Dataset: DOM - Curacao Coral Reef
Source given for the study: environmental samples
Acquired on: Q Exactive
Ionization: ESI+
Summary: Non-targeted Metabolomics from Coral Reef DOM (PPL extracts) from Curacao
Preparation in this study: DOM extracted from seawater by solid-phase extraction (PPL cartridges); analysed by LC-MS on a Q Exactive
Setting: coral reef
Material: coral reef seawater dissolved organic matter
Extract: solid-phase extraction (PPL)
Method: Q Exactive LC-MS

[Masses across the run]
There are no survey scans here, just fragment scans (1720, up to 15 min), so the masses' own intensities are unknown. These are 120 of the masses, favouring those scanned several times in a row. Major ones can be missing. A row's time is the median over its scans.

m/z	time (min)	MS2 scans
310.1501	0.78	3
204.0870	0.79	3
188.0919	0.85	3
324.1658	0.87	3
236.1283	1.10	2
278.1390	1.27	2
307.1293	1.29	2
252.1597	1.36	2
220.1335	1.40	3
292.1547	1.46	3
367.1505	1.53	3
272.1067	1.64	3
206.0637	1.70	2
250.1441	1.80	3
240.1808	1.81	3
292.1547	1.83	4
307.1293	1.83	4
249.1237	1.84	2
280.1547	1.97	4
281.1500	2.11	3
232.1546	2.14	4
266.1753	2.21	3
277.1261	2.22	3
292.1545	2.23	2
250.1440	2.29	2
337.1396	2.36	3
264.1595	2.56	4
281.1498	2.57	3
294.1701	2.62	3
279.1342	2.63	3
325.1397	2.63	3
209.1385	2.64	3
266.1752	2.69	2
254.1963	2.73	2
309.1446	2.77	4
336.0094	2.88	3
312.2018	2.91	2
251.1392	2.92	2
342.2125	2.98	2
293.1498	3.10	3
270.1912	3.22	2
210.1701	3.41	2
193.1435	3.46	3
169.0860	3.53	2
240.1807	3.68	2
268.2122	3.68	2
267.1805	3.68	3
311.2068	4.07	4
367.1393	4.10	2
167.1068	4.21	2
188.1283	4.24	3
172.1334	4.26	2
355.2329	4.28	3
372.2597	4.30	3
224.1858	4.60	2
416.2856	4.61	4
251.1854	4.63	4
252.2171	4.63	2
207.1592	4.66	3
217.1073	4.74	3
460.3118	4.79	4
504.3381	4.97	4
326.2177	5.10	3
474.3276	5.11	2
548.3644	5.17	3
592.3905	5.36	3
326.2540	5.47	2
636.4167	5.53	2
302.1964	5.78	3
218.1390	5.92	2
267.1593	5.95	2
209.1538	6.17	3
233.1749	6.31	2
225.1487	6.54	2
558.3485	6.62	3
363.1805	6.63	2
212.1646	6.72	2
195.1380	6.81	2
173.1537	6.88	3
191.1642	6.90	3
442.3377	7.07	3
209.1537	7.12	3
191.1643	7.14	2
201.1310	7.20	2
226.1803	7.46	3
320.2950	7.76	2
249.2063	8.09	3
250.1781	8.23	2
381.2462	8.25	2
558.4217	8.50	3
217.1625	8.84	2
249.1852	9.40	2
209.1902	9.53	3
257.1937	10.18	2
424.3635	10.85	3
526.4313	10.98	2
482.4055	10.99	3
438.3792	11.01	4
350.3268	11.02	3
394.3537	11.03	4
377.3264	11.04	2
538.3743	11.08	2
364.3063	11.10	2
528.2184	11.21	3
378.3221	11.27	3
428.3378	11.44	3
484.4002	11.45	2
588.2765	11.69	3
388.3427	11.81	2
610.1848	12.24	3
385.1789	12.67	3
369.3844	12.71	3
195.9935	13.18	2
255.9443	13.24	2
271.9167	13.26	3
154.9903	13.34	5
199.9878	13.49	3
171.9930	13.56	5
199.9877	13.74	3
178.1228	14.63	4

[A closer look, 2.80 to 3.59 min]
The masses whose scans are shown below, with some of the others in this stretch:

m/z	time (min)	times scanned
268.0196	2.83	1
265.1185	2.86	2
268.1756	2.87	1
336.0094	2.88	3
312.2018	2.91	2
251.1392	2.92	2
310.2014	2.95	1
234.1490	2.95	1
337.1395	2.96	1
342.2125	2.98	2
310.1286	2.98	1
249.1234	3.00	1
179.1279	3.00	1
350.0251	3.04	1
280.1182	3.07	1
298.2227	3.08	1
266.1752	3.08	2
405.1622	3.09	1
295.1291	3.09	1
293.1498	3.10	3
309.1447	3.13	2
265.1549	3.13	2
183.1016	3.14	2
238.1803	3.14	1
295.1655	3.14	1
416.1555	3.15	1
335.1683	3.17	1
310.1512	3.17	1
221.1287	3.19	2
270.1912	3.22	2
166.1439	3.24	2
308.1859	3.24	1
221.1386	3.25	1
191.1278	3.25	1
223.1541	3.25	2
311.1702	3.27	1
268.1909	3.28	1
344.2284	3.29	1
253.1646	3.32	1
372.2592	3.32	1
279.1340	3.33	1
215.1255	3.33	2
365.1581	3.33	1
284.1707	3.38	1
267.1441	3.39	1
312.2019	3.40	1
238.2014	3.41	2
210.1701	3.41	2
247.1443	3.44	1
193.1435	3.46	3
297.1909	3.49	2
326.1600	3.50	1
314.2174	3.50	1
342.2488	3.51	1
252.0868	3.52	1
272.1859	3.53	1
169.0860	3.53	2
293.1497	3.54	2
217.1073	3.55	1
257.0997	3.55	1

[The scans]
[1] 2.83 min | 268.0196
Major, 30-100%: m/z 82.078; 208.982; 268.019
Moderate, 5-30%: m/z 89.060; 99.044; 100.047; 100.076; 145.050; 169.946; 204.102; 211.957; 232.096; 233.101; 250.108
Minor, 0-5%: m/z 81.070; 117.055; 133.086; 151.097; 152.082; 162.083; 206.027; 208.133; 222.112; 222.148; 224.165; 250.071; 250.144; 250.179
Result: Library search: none. Ranked ion formulas (unconfirmed): C12H11ClNO2S+ 0.76. The first would be C12H10ClNO2S as [M+H]+. Assuming C12H11ClNO2S+: fragment formulas: 208.982 C10H6ClOS+, 206.027 C10H8NO2S+, 99.044 C5H7O2+, 81.070 C6H9+. Mass differences fit C4H8 to 211.957.

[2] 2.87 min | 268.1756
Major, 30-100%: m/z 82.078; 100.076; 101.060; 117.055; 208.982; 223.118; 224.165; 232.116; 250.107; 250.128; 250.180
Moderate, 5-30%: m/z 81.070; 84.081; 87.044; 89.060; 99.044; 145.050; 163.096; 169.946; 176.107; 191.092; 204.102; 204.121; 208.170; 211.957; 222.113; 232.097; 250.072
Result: Composition C11H26NO6+; not identified further. This scan alone may not settle the call.

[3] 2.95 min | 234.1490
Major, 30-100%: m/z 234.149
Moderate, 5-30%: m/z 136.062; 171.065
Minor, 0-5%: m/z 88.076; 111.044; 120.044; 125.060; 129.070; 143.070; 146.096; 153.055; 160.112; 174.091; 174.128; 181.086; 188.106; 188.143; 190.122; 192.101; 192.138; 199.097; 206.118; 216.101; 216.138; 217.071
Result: Best ion formula, uncertain: C14H20NO2+. This scan alone may not settle the call.

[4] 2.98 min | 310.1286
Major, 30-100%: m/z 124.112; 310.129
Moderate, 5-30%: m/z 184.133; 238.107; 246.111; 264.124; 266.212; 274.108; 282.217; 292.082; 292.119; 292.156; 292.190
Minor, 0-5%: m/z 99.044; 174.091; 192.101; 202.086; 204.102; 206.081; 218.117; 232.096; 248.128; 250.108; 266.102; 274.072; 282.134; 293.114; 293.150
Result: Best ion formula, uncertain: C15H20NO6+. This ion alone may not settle the call.
Peak assignments:
- 99.044 C5H7O2+
- 124.112 C8H14N+
- 174.091 C11H12NO+
- 192.101 C11H14NO2+
- 202.086 C12H12NO2+
- 204.102 C12H14NO2+
- 206.081 C11H12NO3+
- 218.117 C13H16NO2+ loss of C2H4O4
- 232.096 C13H14NO3+ loss of C2H6O3
- 238.107 C12H16NO4+ loss of C3H4O2
- 248.128 C14H18NO3+ loss of CH2O3
- 250.108 C13H16NO4+ loss of C2H4O2
- 264.124 C14H18NO4+ loss of CH2O2
- 266.102 C13H16NO5+ loss of C2H4O
- 274.108 C15H16NO4+ loss of 2 H2O
- 282.134 C14H20NO5+ loss of CO
- 292.119 C15H18NO5+ loss of H2O
- 310.129 C15H20NO6+ (precursor)

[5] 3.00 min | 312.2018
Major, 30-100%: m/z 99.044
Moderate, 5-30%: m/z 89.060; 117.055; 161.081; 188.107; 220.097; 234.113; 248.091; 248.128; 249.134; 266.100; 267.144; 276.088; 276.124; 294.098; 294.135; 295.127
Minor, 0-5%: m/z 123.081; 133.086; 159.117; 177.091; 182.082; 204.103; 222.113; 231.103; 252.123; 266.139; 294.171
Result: Best ion formula, uncertain: C13H30NO7+. This ion alone may not settle the call.
Peak assignments:
- 89.060 C4H9O2+
- 99.044 C5H7O2+
- 117.055 C5H9O3+
- 133.086 C6H13O3+
- 159.117 C12H15+
- 161.081 C7H13O4+
- 249.134 C11H21O6+
- 267.144 C11H23O7+ loss of C2H7N

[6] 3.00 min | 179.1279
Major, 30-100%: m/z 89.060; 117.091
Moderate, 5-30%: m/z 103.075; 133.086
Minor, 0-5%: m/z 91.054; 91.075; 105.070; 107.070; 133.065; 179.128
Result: Tentatively 2-[2-(2-Ethoxyethoxy)ethoxy]ethanol, CCOCCOCCOCCO (C8H18O4, [M+H]+). Class: Organooxygen compounds.
Structure candidates for C8H18O4 [M+H]+, most likely first:
- 2-[2-(2-Ethoxyethoxy)ethoxy]ethanol, CCOCCOCCOCCO (60%)
- 2-(2-(2-ethoxyethoxy)ethoxy)ethanol, COCCOCCOCCOC (10%)
- other (30%)
Peak assignments:
- 89.060 C4H9O2+ loss of C4H10O2
- 103.075 C5H11O2+ loss of C3H8O2
- 117.091 C6H13O2+ loss of C2H6O2
- 133.086 C6H13O3+ loss of C2H6O
- 179.128 C8H19O4+ (precursor)

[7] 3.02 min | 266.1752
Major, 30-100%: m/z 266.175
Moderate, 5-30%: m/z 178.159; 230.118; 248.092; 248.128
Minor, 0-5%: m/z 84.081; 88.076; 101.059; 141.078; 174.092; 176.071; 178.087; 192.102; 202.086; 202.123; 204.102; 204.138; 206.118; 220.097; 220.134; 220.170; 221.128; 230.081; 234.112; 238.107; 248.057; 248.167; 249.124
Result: Composition C15H24NO3+; not identified further.

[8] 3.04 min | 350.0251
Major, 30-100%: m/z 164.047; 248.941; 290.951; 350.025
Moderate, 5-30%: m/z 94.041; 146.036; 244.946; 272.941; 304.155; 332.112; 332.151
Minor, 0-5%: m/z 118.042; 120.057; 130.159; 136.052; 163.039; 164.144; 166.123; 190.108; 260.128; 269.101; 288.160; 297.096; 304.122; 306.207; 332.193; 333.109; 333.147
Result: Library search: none. Ranked ion formulas (unconfirmed): C16H13ClNO4S+ 0.35. Mass differences fit C3H9N to 290.951.

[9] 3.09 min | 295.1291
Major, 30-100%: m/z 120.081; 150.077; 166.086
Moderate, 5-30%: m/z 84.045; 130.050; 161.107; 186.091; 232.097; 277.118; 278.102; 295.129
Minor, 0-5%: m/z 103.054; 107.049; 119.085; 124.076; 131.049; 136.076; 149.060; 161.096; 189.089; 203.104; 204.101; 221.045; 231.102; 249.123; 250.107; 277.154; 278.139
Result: Likely Glutamylphenylalanine, NC(CCC(=O)NC(Cc1ccccc1)C(=O)O)C(=O)O (C14H18N2O5, [M+H]+). Class: Carboxylic acids and derivatives.
Structure candidates for C14H18N2O5 [M+H]+, most likely first:
- Glutamylphenylalanine, NC(CCC(=O)NC(Cc1ccccc1)C(=O)O)C(=O)O (78%)
- other (22%)
Peak assignments:
- 84.045 C4H6NO+
- 120.081 C8H10N+ phenylalanine immonium
- 130.050 C5H8NO3+ (piece *C(=O)CCC(N)C(=O)O)
- 131.049 C9H7O+
- 161.107 C10H13N2+
- 166.086 C9H12NO2+ (piece *NC(Cc1ccccc1)C(=O)O)
- 186.091 C12H12NO+
- 232.097 C13H14NO3+ loss of CH5NO2
- 277.118 C14H17N2O4+ loss of H2O
- 278.102 C14H16NO5+ loss of NH3
- 295.129 C14H19N2O5+ (precursor)

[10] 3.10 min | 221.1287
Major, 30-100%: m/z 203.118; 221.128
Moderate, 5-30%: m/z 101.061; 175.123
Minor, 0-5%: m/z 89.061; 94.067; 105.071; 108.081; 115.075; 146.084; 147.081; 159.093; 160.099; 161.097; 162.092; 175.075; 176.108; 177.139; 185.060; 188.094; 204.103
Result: C12H17N2O2+; most likely C12H16N2O2 as [M+H]+. No structure assigned.
Peak assignments:
- 175.123 C11H15N2+ loss of CH2O2
- 203.118 C12H15N2O+ loss of H2O
- 221.128 C12H17N2O2+ (precursor)

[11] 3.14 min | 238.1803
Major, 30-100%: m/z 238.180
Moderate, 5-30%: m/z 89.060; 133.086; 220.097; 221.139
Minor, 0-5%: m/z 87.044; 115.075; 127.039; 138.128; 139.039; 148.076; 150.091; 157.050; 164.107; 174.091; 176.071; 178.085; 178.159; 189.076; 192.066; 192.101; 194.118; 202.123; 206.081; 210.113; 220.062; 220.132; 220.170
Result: Best ion formula, uncertain: C14H24NO2+.

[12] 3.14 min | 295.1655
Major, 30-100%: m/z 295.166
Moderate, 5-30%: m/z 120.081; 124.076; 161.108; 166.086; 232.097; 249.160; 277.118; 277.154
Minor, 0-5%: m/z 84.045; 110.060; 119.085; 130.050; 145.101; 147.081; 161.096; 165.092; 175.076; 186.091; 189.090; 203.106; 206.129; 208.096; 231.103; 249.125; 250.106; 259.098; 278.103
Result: C15H23N2O4+; most likely C15H22N2O4 as [M+H]+. No structure assigned.
Structure candidates for C15H22N2O4 [M+H]+, most likely first:
- NCCCCC(NC(Cc1ccccc1)C(=O)O)C(=O)O (15%)
- other (85%)
Peak assignments:
- 84.045 C4H6NO+
- 110.060 C6H8NO+
- 119.085 C9H11+
- 120.081 C8H10N+
- 124.076 C7H10NO+
- 130.050 C5H8NO3+
- 145.101 C11H13+
- 147.081 C10H11O+
- 161.096 C11H13O+
- 161.108 C10H13N2+
- 165.092 C10H13O2+
- 166.086 C9H12NO2+
- 175.076 C11H11O2+
- 186.091 C12H12NO+
- 189.090 C12H13O2+
- 203.106 C13H15O2+ loss of C2H8N2O2
- 208.096 C11H14NO3+ loss of C4H9NO
- 231.103 C14H15O3+
- 232.097 C13H14NO3+
- 249.160 C14H21N2O2+ loss of CH2O2
- 277.154 C15H21N2O3+ loss of H2O
- 295.166 C15H23N2O4+ (precursor)

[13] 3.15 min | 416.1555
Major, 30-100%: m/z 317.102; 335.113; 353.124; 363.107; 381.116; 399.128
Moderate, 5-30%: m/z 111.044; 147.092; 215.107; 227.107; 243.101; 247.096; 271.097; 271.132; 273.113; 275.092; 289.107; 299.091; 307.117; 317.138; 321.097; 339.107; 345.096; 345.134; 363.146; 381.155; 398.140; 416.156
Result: C18H26NO10+; most likely C18H22O10 as [M+NH4]+. No structure assigned.
Peak assignments:
- 111.044 C6H7O2+
- 215.107 C14H15O2+
- 227.107 C15H15O2+
- 243.101 C15H15O3+
- 247.096 C14H15O4+
- 271.097 C16H15O4+
- 271.132 C17H19O3+
- 273.113 C16H17O4+
- 275.092 C15H15O5+
- 289.107 C16H17O5+
- 299.091 C17H15O5+
- 307.117 C16H19O6+
- 317.102 C17H17O6+
- 321.097 C16H17O7+
- 335.113 C17H19O7+
- 339.107 C16H19O8+ loss of C2H7NO2
- 345.096 C18H17O7+
- 353.124 C17H21O8+ loss of CH5NO2
- 363.107 C18H19O8+ loss of 2 H2O + NH3
- 399.128 C18H23O10+ loss of NH3
- 416.156 C18H26NO10+ (precursor)

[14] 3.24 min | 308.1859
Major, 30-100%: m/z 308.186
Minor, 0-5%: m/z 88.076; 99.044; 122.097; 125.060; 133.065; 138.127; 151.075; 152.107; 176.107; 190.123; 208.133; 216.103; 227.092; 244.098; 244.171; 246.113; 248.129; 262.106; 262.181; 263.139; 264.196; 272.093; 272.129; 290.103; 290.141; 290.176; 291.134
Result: Best ion formula, uncertain: C17H26NO4+.
Peak assignments:
- 88.076 C4H10NO+
- 99.044 C5H7O2+
- 122.097 C8H12N+
- 125.060 C7H9O2+
- 133.065 C9H9O+
- 138.127 C9H16N+
- 151.075 C9H11O2+
- 152.107 C9H14NO+
- 176.107 C11H14NO+
- 190.123 C12H16NO+
- 208.133 C12H18NO2+
- 244.171 C16H22NO+ loss of CH2O2 + H2O
- 246.113 C14H16NO3+
- 248.129 C14H18NO3+ loss of C3H8O
- 264.196 C16H26NO2+ loss of CO2
- 290.176 C17H24NO3+ loss of H2O
- 308.186 C17H26NO4+ (precursor)

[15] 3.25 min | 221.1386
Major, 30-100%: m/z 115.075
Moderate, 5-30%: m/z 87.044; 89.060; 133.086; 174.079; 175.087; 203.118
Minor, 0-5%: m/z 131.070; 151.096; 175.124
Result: C10H21O5+; most likely C10H20O5 as [M+H]+. No structure assigned.
Structure candidates for C10H20O5 [M+H]+, most likely first:
- 4-[2-[2-(2-hydroxyethoxy)ethoxy]ethoxy]butan-2-one, CC(=O)CCOCCOCCOCCO (46%)
- 2-[2-[2-(2-ethenoxyethoxy)ethoxy]ethoxy]ethanol, C=COCCOCCOCCOCCO (9%)
- other (45%)
Peak assignments:
- 87.044 C4H7O2+
- 89.060 C4H9O2+
- 115.075 C6H11O2+
- 133.086 C6H13O3+ loss of C4H8O2

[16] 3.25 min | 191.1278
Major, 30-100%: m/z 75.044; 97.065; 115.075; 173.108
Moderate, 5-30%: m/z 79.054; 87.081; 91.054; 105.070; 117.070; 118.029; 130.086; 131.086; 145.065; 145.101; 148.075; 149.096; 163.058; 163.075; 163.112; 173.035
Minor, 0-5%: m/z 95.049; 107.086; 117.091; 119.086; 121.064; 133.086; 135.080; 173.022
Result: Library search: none. Ranked ion formulas (unconfirmed): C9H19O4+ 0.56. The first would be C9H18O4 as [M+H]+. Assuming C9H19O4+: assigned product ions: 121.064 C8H9O+, 119.086 C9H11+, 117.091 C6H13O2+, 115.075 C6H11O2+, 107.086 C8H11+, 105.070 C8H9+, 97.065 C6H9O+, 95.049 C6H7O+, 91.054 C7H7+, 87.081 C5H11O+, 79.054 C6H7+, 75.044 C3H7O2+.

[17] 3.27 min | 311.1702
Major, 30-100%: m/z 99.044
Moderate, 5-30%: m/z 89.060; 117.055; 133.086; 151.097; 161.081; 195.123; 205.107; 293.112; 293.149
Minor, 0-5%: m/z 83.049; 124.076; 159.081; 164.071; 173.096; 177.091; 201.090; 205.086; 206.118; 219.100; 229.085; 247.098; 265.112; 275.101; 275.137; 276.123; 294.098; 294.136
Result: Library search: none. Ranked ion formulas (unconfirmed): C13H27O8+ 0.56. The first would be C13H26O8 as [M+H]+. Assuming C13H27O8+: peaks explained: 205.107 C9H17O5+, 195.123 C8H19O5+, 161.081 C7H13O4+, 151.097 C6H15O4+, 133.086 C6H13O3+, 117.055 C5H9O3+, 99.044 C5H7O2+, 89.060 C4H9O2+.

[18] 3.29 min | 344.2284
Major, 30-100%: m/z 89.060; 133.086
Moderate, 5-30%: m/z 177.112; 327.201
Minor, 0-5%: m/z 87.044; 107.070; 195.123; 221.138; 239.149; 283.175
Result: heptaethylene glycol, OCCOCCOCCOCCOCCOCCOCCO; C14H30O8, [M+NH4]+. No standard was run. Class: Organooxygen compounds.
Structure candidates for C14H30O8 [M+NH4]+, most likely first:
- heptaethylene glycol, OCCOCCOCCOCCOCCOCCOCCO (96%)
- other (4%)
Peak assignments:
- 89.060 C4H9O2+ (piece *CCOCCO)
- 133.086 C6H13O3+ (piece *CCOCCOCCO)
- 177.112 C8H17O4+ (piece *CCOCCOCCOCCO)
- 327.201 C14H31O8+ loss of NH3

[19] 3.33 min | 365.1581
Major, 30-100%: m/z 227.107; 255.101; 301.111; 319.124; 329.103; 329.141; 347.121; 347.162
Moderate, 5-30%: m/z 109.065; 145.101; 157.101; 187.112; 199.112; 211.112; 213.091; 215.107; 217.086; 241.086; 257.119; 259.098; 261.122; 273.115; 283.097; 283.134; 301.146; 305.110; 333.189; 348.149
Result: Elutes with scan 18, and together they fit one molecule, C14H30O8, as [M+NH4]+ there and [M+K]+ here. Going by this scan only: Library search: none. No confident formula. By mass alone: 157.101 C12H13+, 145.101 C11H13+, 109.065 C7H9O+.

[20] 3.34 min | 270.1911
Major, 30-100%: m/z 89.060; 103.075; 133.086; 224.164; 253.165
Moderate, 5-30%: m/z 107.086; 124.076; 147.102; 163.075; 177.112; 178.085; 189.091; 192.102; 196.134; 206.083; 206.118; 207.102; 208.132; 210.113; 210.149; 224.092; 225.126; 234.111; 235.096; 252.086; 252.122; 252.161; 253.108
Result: Tentatively 2,5,8,11,14-Pentaoxahexadecan-16-ol, COCCOCCOCCOCCOCCO (C11H24O6, [M+NH4]+).
Structure candidates for C11H24O6 [M+NH4]+, most likely first:
- 2,5,8,11,14-Pentaoxahexadecan-16-ol, COCCOCCOCCOCCOCCO (65%)
- other (35%)
Peak assignments:
- 89.060 C4H9O2+
- 103.075 C5H11O2+
- 107.086 C8H11+
- 133.086 C6H13O3+
- 147.102 C7H15O3+
- 177.112 C8H17O4+
- 253.165 C11H25O6+ loss of NH3

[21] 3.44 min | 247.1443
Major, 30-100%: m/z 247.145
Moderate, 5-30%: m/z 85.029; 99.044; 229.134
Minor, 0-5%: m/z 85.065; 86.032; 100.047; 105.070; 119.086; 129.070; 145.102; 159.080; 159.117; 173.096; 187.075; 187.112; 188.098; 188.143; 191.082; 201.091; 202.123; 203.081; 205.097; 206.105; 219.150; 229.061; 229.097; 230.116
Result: Best ion formula, uncertain: C14H19N2O2+. May be an in-source fragment.
Peak assignments:
- 85.029 C4H5O2+
- 85.065 C5H9O+
- 99.044 C5H7O2+
- 105.070 C8H9+
- 119.086 C9H11+
- 129.070 C10H9+
- 145.102 C11H13+
- 159.080 C11H11O+ loss of C3H8N2O
- 159.117 C12H15+ loss of C2H4N2O2
- 173.096 C12H13O+ loss of C2H6N2O
- 187.075 C12H11O2+ loss of C2H8N2
- 187.112 C13H15O+ loss of CH4N2O
- 188.143 C13H18N+ loss of CHNO2
- 191.082 C10H11N2O2+ loss of C4H8
- 201.091 C13H13O2+ loss of CH6N2
- 202.123 C13H16NO+ loss of CH3NO
- 203.081 C11H11N2O2+ loss of C3H8
- 205.097 C11H13N2O2+ loss of C3H6
- 206.105 C11H14N2O2+•
- 229.134 C14H17N2O+ loss of H2O
- 247.145 C14H19N2O2+ (precursor)

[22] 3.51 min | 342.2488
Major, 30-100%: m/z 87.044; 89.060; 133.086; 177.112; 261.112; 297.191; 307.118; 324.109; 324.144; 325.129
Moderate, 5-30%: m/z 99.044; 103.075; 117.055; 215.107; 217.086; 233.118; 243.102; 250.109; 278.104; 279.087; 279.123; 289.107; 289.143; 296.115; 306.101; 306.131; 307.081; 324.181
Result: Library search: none. No confident formula. Mass differences fit C2H7N to 297.191. By mass alone: 133.086 C6H13O3+, 117.055 C5H9O3+, 103.075 C5H11O2+, 99.044 C5H7O2+, 89.060 C4H9O2+, 87.044 C4H7O2+.

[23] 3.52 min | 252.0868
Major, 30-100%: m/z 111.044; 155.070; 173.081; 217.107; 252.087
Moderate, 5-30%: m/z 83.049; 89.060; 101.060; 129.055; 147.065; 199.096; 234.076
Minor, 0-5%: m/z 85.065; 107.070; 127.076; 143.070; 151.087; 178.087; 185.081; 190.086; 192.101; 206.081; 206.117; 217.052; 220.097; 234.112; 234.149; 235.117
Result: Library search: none. No confident formula. By mass alone: 173.081 C8H13O4+, 155.070 C8H11O3+, 129.055 C6H9O3+, 111.044 C6H7O2+, 101.060 C5H9O2+, 89.060 C4H9O2+, 83.049 C5H7O+.

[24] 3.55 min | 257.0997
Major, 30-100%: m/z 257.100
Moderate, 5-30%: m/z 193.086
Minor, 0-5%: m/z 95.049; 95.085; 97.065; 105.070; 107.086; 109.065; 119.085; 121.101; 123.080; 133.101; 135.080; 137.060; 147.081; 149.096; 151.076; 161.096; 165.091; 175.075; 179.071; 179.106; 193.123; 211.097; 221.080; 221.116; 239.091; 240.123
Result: Composition C10H18NaO6+; not identified further. This ion alone may not settle the call.
Peak assignments:
- 95.049 C6H7O+
- 95.085 C7H11+
- 97.065 C6H9O+
- 105.070 C8H9+
- 107.086 C8H11+
- 109.065 C7H9O+
- 119.085 C9H11+
- 121.101 C9H13+
- 123.080 C8H11O+
- 135.080 C9H11O+
- 137.060 C8H9O2+
- 151.076 C9H11O2+
- 165.091 C10H13O2+
- 179.071 C10H11O3+
- 257.100 C10H18NaO6+ (precursor)

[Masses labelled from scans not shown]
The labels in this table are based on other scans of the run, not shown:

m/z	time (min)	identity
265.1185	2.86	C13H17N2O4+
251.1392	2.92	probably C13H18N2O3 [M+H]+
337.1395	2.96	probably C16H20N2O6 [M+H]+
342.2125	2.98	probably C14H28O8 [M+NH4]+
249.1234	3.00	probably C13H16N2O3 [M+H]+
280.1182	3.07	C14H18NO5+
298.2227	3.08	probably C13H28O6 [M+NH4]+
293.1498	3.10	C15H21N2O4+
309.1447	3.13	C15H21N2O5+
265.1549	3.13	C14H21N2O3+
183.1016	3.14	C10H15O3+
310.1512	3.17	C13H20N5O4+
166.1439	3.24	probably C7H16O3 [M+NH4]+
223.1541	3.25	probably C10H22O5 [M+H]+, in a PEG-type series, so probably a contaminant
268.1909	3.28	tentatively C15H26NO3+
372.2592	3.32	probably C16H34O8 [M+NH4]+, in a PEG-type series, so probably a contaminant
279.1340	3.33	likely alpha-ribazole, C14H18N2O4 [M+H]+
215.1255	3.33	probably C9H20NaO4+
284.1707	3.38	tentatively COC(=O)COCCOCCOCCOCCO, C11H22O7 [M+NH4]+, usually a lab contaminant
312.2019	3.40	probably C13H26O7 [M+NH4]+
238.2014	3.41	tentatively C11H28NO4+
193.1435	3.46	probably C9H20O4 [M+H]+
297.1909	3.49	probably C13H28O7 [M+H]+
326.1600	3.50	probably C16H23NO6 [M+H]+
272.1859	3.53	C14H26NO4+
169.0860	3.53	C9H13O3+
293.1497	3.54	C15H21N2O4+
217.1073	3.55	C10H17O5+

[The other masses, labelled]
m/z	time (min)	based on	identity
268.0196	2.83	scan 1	not assigned
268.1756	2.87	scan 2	probably C11H26NO6+
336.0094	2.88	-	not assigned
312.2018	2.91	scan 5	tentatively C13H30NO7+
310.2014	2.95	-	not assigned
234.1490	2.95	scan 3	tentatively C14H20NO2+
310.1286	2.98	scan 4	tentatively C15H20NO6+
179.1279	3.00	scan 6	tentatively 2-[2-(2-Ethoxyethoxy)ethoxy]ethanol, C8H18O4 [M+H]+, usually a lab contaminant
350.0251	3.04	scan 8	not assigned
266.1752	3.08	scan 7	probably C15H24NO3+
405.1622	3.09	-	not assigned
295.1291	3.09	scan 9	likely Glutamylphenylalanine, C14H18N2O5 [M+H]+
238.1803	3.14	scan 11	tentatively C14H24NO2+
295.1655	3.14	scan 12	probably C15H22N2O4 [M+H]+
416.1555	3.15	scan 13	probably C18H22O10 [M+NH4]+
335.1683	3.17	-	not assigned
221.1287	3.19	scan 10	probably C12H16N2O2 [M+H]+
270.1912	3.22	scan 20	tentatively 2,5,8,11,14-Pentaoxahexadecan-16-ol, C11H24O6 [M+NH4]+, usually a lab contaminant
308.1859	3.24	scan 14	tentatively C17H26NO4+
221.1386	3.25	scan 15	probably C10H20O5 [M+H]+
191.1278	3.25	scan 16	not assigned
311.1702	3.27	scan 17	not assigned
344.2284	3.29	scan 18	heptaethylene glycol, C14H30O8 [M+NH4]+, usually a lab contaminant
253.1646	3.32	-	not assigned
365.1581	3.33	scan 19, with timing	probably [M+K]+ of the molecule that gives 344.2284 (heptaethylene glycol), usually a lab contaminant
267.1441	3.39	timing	probably [M+H]+ of the molecule that gives 284.1707 (tentatively COC(=O)COCCOCCOCCOCCO), usually a lab contaminant
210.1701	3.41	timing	probably [M+NH4]+ of the molecule that gives 193.1435 (C9H20O4)
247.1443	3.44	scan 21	tentatively C14H19N2O2+
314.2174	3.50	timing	probably [M+NH4]+ of the molecule that gives 297.1909 (C13H28O7)
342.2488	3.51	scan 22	not assigned
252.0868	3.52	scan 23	not assigned
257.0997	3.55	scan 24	probably C10H18NaO6+

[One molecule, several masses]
- At 3.29 min, 2 masses probably come from one molecule, heptaethylene glycol (C14H30O8), usually a lab contaminant: 344.2284 [M+NH4]+ and 365.1581 [M+K]+.
- At 3.38 min, 2 masses probably come from one molecule, tentatively COC(=O)COCCOCCOCCOCCO (C11H22O7), usually a lab contaminant: 284.1707 [M+NH4]+ and 267.1441 [M+H]+.
- At 3.46 min, 2 masses probably come from one molecule, C9H20O4: 193.1435 [M+H]+ and 210.1701 [M+NH4]+.
- At 3.49 min, 2 masses probably come from one molecule, C13H28O7: 297.1909 [M+H]+ and 314.2174 [M+NH4]+.